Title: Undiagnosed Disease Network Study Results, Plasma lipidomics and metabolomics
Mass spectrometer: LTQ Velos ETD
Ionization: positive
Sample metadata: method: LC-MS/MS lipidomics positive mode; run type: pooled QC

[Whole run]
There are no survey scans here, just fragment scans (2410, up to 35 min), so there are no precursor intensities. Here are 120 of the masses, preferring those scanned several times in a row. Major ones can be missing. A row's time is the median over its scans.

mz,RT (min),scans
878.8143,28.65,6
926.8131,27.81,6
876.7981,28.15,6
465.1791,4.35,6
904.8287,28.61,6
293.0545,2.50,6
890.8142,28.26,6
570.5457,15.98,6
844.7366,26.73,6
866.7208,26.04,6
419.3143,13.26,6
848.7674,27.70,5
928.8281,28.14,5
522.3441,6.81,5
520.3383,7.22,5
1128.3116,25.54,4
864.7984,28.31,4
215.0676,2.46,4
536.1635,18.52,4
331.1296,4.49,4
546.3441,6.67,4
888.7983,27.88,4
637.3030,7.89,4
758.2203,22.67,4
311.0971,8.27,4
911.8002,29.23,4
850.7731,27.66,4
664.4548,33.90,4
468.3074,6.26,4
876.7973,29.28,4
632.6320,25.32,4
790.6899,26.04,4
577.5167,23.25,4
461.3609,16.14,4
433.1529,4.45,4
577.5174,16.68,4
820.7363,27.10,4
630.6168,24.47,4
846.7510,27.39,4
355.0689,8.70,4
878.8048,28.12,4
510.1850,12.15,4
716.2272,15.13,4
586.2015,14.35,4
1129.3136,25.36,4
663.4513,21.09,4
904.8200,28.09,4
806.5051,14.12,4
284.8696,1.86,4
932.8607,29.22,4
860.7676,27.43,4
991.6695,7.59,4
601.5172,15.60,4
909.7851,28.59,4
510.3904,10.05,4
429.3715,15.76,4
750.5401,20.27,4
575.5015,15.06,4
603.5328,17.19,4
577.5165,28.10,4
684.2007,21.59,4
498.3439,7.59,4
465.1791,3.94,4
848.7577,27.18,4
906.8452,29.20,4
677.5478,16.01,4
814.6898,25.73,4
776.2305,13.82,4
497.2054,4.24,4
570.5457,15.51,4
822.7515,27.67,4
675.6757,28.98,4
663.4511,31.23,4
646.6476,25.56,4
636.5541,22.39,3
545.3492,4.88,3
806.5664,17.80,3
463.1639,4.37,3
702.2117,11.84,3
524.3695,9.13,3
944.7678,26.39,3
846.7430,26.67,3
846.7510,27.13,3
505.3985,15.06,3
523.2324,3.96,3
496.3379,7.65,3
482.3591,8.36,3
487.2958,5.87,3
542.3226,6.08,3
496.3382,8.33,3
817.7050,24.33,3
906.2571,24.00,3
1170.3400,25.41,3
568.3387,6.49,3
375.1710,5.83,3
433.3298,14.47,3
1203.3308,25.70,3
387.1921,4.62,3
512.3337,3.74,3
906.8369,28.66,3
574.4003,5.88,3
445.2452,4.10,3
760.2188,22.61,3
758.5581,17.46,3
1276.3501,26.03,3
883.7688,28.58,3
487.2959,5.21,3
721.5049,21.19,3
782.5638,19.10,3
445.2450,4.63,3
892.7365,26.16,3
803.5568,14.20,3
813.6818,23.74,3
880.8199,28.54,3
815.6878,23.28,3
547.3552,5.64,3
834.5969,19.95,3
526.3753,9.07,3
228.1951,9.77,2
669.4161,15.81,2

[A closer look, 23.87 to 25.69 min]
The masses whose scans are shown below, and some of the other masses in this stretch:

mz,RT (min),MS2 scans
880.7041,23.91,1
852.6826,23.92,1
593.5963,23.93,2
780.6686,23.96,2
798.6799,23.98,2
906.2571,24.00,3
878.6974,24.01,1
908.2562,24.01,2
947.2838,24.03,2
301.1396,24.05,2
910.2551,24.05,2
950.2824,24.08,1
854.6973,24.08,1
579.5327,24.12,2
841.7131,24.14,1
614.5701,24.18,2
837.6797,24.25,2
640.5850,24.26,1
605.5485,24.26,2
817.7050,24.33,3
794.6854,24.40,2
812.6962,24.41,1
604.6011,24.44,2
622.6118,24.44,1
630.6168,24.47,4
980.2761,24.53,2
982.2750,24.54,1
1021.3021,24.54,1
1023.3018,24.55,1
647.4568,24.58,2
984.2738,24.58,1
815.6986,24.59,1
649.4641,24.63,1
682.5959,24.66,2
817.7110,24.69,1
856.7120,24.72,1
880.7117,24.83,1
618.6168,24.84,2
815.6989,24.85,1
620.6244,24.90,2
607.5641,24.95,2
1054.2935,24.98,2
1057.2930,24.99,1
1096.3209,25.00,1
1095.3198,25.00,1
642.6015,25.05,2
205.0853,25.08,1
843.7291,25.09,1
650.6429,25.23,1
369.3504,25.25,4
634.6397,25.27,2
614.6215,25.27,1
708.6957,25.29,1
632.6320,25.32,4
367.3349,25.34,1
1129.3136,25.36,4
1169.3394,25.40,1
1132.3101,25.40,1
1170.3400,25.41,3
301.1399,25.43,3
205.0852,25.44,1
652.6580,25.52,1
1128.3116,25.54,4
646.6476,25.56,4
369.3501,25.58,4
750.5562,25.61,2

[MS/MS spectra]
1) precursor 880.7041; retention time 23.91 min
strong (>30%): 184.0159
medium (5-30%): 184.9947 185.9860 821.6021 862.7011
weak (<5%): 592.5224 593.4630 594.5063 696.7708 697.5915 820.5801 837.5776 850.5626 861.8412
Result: Tentatively the lipid PC O-44:5 (C52H96NO7P, [M+H]+). The selected precursor is its M+2 isotope peak. Estimated probability 0.56.

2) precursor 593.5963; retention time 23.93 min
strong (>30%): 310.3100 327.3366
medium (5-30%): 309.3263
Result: Likely CCCCCCCCCCCCCCCCCC(=O)NCCNC(=O)CCCCCCCCCCCCCCCCC or a close isomer (C38H76N2O2, [M+H]+). Estimated probability 0.75. Likely class: Fatty Acyls.
Peak formulas, by exact mass: 309.3263 = C20H41N2+; 310.3100 = C20H40NO+; 327.3366 = C20H43N2O+

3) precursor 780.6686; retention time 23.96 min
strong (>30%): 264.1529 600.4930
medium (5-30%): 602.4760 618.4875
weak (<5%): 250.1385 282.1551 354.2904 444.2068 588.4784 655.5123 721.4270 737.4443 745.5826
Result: The ion is C47H90NO7+. This scan alone may not settle the call.

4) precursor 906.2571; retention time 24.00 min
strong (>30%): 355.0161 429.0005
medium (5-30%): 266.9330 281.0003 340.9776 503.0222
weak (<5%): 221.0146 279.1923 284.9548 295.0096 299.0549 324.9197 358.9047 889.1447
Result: Likely siloxane background ion. This scan alone may not settle the call. Estimated probability 0.93.

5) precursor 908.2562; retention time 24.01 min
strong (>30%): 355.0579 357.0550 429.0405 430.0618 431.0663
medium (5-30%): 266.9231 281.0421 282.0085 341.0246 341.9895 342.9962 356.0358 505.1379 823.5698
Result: Likely siloxane background ion. This scan alone may not settle the call. Estimated probability 0.93.

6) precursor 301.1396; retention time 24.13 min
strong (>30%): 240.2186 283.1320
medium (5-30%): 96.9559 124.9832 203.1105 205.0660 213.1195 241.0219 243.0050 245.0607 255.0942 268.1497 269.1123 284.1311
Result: The ion is C16H22NaO4+. Another ion of the same compound would help confirm this.

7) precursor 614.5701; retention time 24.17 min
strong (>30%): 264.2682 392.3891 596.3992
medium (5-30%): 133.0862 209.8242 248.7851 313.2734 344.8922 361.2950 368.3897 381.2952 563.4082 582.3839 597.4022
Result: Ion formula probably C37H76NO5+. This scan alone may not settle the call.

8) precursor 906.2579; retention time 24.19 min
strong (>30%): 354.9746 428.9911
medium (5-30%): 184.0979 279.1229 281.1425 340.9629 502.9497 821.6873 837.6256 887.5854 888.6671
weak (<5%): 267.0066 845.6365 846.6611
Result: Likely siloxane background ion. This scan alone may not settle the call. Estimated probability 0.93.

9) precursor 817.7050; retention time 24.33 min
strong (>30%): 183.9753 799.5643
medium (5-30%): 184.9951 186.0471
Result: Ion formula probably C47H96N2O6P+. The selected precursor is its M+2 isotope peak.

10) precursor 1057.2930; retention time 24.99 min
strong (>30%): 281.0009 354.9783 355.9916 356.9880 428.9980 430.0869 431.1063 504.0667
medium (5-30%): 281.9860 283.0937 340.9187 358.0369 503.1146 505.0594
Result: Likely siloxane background ion. This scan alone may not settle the call. Estimated probability 0.93.

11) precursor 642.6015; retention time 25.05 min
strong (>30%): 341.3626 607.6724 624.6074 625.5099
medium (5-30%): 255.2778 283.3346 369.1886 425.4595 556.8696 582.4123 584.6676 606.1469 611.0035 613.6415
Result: Ion formula probably C39H80NO5+.

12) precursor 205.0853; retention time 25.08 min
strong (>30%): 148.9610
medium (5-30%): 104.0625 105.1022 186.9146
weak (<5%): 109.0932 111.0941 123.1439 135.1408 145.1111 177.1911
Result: Ion formula probably C12H13O3+. Some main peaks are unassigned, so the spectrum may be mixed.

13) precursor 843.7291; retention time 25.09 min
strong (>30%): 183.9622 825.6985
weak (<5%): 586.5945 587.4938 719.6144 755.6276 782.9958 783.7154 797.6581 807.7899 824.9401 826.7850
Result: Ion formula probably C49H100N2O6P+. This scan alone may not settle the call. Some main peaks are unassigned, so the spectrum may be mixed.

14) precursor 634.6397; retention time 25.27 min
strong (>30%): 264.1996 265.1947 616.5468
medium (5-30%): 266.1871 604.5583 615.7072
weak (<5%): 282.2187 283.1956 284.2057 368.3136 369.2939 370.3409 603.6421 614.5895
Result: Ion formula probably C42H82NO2+. The selected precursor is its M+2 isotope peak.

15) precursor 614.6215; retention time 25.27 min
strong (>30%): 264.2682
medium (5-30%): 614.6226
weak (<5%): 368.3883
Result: Likely the lipid Cer 42:1;O2 (C42H83NO3, [M+H-2H2O]+). Estimated probability 0.88.
Peak formulas, by exact mass: 264.2682 = C18H34N+; 614.6226 = precursor

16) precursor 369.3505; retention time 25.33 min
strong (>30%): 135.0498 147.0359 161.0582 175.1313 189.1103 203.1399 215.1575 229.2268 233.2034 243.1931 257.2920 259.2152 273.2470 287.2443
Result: Ion formula probably C27H45+. This scan alone may not settle the call. Some main peaks are unassigned, so the spectrum may be mixed.

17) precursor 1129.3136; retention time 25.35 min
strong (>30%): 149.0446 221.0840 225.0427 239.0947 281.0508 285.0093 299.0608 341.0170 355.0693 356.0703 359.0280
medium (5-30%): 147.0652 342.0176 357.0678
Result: Fragments with one fitting formula: 149.0446 C5H9O5+, 147.0652 C6H11O4+. No confident formula. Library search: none.

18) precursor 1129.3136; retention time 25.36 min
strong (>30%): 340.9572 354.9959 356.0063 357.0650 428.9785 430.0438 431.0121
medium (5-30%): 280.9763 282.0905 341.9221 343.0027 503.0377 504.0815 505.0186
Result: Likely siloxane background ion. This scan alone may not settle the call. Estimated probability 0.93.

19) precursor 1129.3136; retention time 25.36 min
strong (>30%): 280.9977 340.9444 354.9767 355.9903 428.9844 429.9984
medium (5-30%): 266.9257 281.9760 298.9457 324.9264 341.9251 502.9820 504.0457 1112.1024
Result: Likely siloxane background ion. This scan alone may not settle the call. Estimated probability 0.93.

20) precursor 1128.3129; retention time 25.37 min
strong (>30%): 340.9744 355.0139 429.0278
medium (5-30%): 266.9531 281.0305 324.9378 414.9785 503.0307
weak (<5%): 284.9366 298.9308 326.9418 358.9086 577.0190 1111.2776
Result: Likely siloxane background ion. This scan alone may not settle the call. Estimated probability 0.93.

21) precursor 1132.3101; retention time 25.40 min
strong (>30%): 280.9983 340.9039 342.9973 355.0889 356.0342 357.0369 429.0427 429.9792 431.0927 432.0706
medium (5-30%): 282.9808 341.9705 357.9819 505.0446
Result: Likely siloxane background ion. This scan alone may not settle the call. Estimated probability 0.93.

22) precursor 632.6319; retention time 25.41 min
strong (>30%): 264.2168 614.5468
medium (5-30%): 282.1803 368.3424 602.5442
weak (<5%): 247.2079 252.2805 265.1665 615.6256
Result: The ion is C42H82NO2+. This scan alone may not settle the call. Some main peaks are unassigned, so the spectrum may be mixed.

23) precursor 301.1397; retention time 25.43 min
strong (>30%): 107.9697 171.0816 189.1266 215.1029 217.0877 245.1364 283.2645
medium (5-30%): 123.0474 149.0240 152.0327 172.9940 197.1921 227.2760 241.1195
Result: Ion formula probably C16H22NaO4+.

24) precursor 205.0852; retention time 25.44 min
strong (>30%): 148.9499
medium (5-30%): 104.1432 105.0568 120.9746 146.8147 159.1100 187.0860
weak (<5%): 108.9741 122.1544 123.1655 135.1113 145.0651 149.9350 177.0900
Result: Ion formula probably C12H13O3+. This scan alone may not settle the call. Some main peaks are unassigned, so the spectrum may be mixed.

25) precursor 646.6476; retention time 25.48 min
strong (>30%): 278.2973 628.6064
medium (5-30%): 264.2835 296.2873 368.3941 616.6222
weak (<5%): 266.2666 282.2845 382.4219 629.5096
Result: The ion is C43H84NO2+. This scan alone may not settle the call. Some main peaks are unassigned, so the spectrum may be mixed.

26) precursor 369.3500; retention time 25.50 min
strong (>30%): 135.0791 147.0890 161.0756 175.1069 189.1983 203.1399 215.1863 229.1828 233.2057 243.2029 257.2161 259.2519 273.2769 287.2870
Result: The ion is C27H45+. This scan alone may not settle the call. Some main peaks are unassigned, so the spectrum may be mixed.

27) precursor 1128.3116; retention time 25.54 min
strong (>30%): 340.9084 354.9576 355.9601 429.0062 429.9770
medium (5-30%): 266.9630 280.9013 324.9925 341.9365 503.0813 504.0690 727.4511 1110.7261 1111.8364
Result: Likely siloxane background ion. This scan alone may not settle the call. Estimated probability 0.93.

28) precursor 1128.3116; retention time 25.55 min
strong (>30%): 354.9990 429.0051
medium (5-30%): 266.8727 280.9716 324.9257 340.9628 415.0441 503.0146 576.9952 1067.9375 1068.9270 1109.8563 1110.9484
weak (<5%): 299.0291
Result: Likely siloxane background ion. This scan alone may not settle the call. Estimated probability 0.93.

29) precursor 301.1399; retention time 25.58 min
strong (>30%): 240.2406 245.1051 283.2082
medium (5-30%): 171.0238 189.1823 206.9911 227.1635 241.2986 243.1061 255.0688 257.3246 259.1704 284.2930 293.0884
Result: Ion formula probably C16H22NaO4+. This scan alone may not settle the call.

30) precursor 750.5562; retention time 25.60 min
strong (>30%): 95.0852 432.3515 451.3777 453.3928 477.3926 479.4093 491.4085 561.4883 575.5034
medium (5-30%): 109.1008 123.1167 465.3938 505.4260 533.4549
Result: Fragments with one fitting formula: 123.1167 C9H15+, 109.1008 C8H13+, 95.0852 C7H11+. Ranked ion formulas (unconfirmed): C47H77NO4P+ 0.09. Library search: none.

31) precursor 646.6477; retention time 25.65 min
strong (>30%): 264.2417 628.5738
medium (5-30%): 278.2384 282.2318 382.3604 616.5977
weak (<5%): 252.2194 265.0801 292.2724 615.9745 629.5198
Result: Ion formula probably C43H84NO2+. This scan alone may not settle the call. Some main peaks are unassigned, so the spectrum may be mixed.

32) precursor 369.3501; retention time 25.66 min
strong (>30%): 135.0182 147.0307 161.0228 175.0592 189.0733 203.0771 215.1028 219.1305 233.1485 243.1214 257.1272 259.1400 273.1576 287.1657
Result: The ion is C27H45+. This scan alone may not settle the call. Some main peaks are unassigned, so the spectrum may be mixed.

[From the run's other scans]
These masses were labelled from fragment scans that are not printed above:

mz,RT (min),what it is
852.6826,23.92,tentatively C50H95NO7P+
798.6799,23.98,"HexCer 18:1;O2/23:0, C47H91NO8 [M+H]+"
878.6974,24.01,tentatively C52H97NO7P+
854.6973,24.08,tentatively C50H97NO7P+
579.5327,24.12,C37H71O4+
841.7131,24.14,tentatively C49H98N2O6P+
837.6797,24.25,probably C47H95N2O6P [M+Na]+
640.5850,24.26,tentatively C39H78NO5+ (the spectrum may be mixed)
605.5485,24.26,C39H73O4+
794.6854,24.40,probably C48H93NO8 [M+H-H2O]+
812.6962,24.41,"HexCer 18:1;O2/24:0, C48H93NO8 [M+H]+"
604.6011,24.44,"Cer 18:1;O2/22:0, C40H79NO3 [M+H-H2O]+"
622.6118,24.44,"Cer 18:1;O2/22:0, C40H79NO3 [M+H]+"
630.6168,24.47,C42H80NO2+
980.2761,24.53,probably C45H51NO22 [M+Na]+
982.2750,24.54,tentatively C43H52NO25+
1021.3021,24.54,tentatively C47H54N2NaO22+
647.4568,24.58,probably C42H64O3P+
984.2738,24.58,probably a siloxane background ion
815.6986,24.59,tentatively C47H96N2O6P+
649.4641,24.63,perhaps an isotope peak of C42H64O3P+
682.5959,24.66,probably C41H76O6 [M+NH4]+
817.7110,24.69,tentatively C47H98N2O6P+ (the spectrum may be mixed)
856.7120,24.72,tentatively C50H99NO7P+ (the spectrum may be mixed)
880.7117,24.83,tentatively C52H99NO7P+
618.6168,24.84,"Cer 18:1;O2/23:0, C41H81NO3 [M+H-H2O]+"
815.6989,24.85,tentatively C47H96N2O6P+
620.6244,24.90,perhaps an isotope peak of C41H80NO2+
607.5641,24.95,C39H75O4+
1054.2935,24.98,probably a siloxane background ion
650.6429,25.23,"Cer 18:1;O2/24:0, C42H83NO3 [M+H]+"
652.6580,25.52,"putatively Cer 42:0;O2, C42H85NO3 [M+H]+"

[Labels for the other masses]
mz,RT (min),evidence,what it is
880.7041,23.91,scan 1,perhaps an isotope peak of C52H97NO7P+
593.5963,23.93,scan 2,"likely CCCCCCCCCCCCCCCCCC(=O)NCCNC(=O)CCCCCCCCCCCCCCCCC or an isomer, C38H76N2O2 [M+H]+, usually a lab contaminant"
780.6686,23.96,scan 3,probably C47H90NO7+
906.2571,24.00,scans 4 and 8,probably a siloxane background ion
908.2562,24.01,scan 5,probably a siloxane background ion
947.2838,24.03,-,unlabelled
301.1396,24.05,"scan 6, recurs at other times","probably C16H22NaO4+ (perhaps background, or a peak's tail)"
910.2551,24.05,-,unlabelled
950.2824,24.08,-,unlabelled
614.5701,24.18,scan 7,tentatively C37H76NO5+
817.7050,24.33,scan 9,perhaps an isotope peak of C47H96N2O6P+
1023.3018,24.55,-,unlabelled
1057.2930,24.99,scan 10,probably a siloxane background ion
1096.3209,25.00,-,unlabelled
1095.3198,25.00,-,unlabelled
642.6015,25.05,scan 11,tentatively C39H80NO5+
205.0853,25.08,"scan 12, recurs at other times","tentatively C12H13O3+ (the spectrum may be mixed) (perhaps background, or a peak's tail)"
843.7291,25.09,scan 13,tentatively C49H100N2O6P+ (the spectrum may be mixed)
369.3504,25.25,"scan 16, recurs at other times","tentatively C27H45+ (the spectrum may be mixed) (perhaps background, or a peak's tail)"
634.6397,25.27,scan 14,perhaps an isotope peak of C42H82NO2+
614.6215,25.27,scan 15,"likely Cer 42:1;O2, C42H83NO3 [M+H-2H2O]+"
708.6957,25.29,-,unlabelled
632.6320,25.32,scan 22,probably C42H82NO2+ (the spectrum may be mixed)
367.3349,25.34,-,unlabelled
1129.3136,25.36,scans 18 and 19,probably a siloxane background ion
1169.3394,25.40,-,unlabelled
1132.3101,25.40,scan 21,probably a siloxane background ion
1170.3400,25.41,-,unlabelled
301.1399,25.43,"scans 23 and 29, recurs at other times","tentatively C16H22NaO4+ (perhaps background, or a peak's tail)"
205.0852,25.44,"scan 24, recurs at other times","tentatively C12H13O3+ (the spectrum may be mixed) (perhaps background, or a peak's tail)"
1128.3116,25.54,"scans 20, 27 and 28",probably a siloxane background ion
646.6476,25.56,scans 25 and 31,probably C43H84NO2+ (the spectrum may be mixed)
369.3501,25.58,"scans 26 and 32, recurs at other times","probably C27H45+ (the spectrum may be mixed) (perhaps background, or a peak's tail)"
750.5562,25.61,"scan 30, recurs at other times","unlabelled (perhaps background, or a peak's tail)"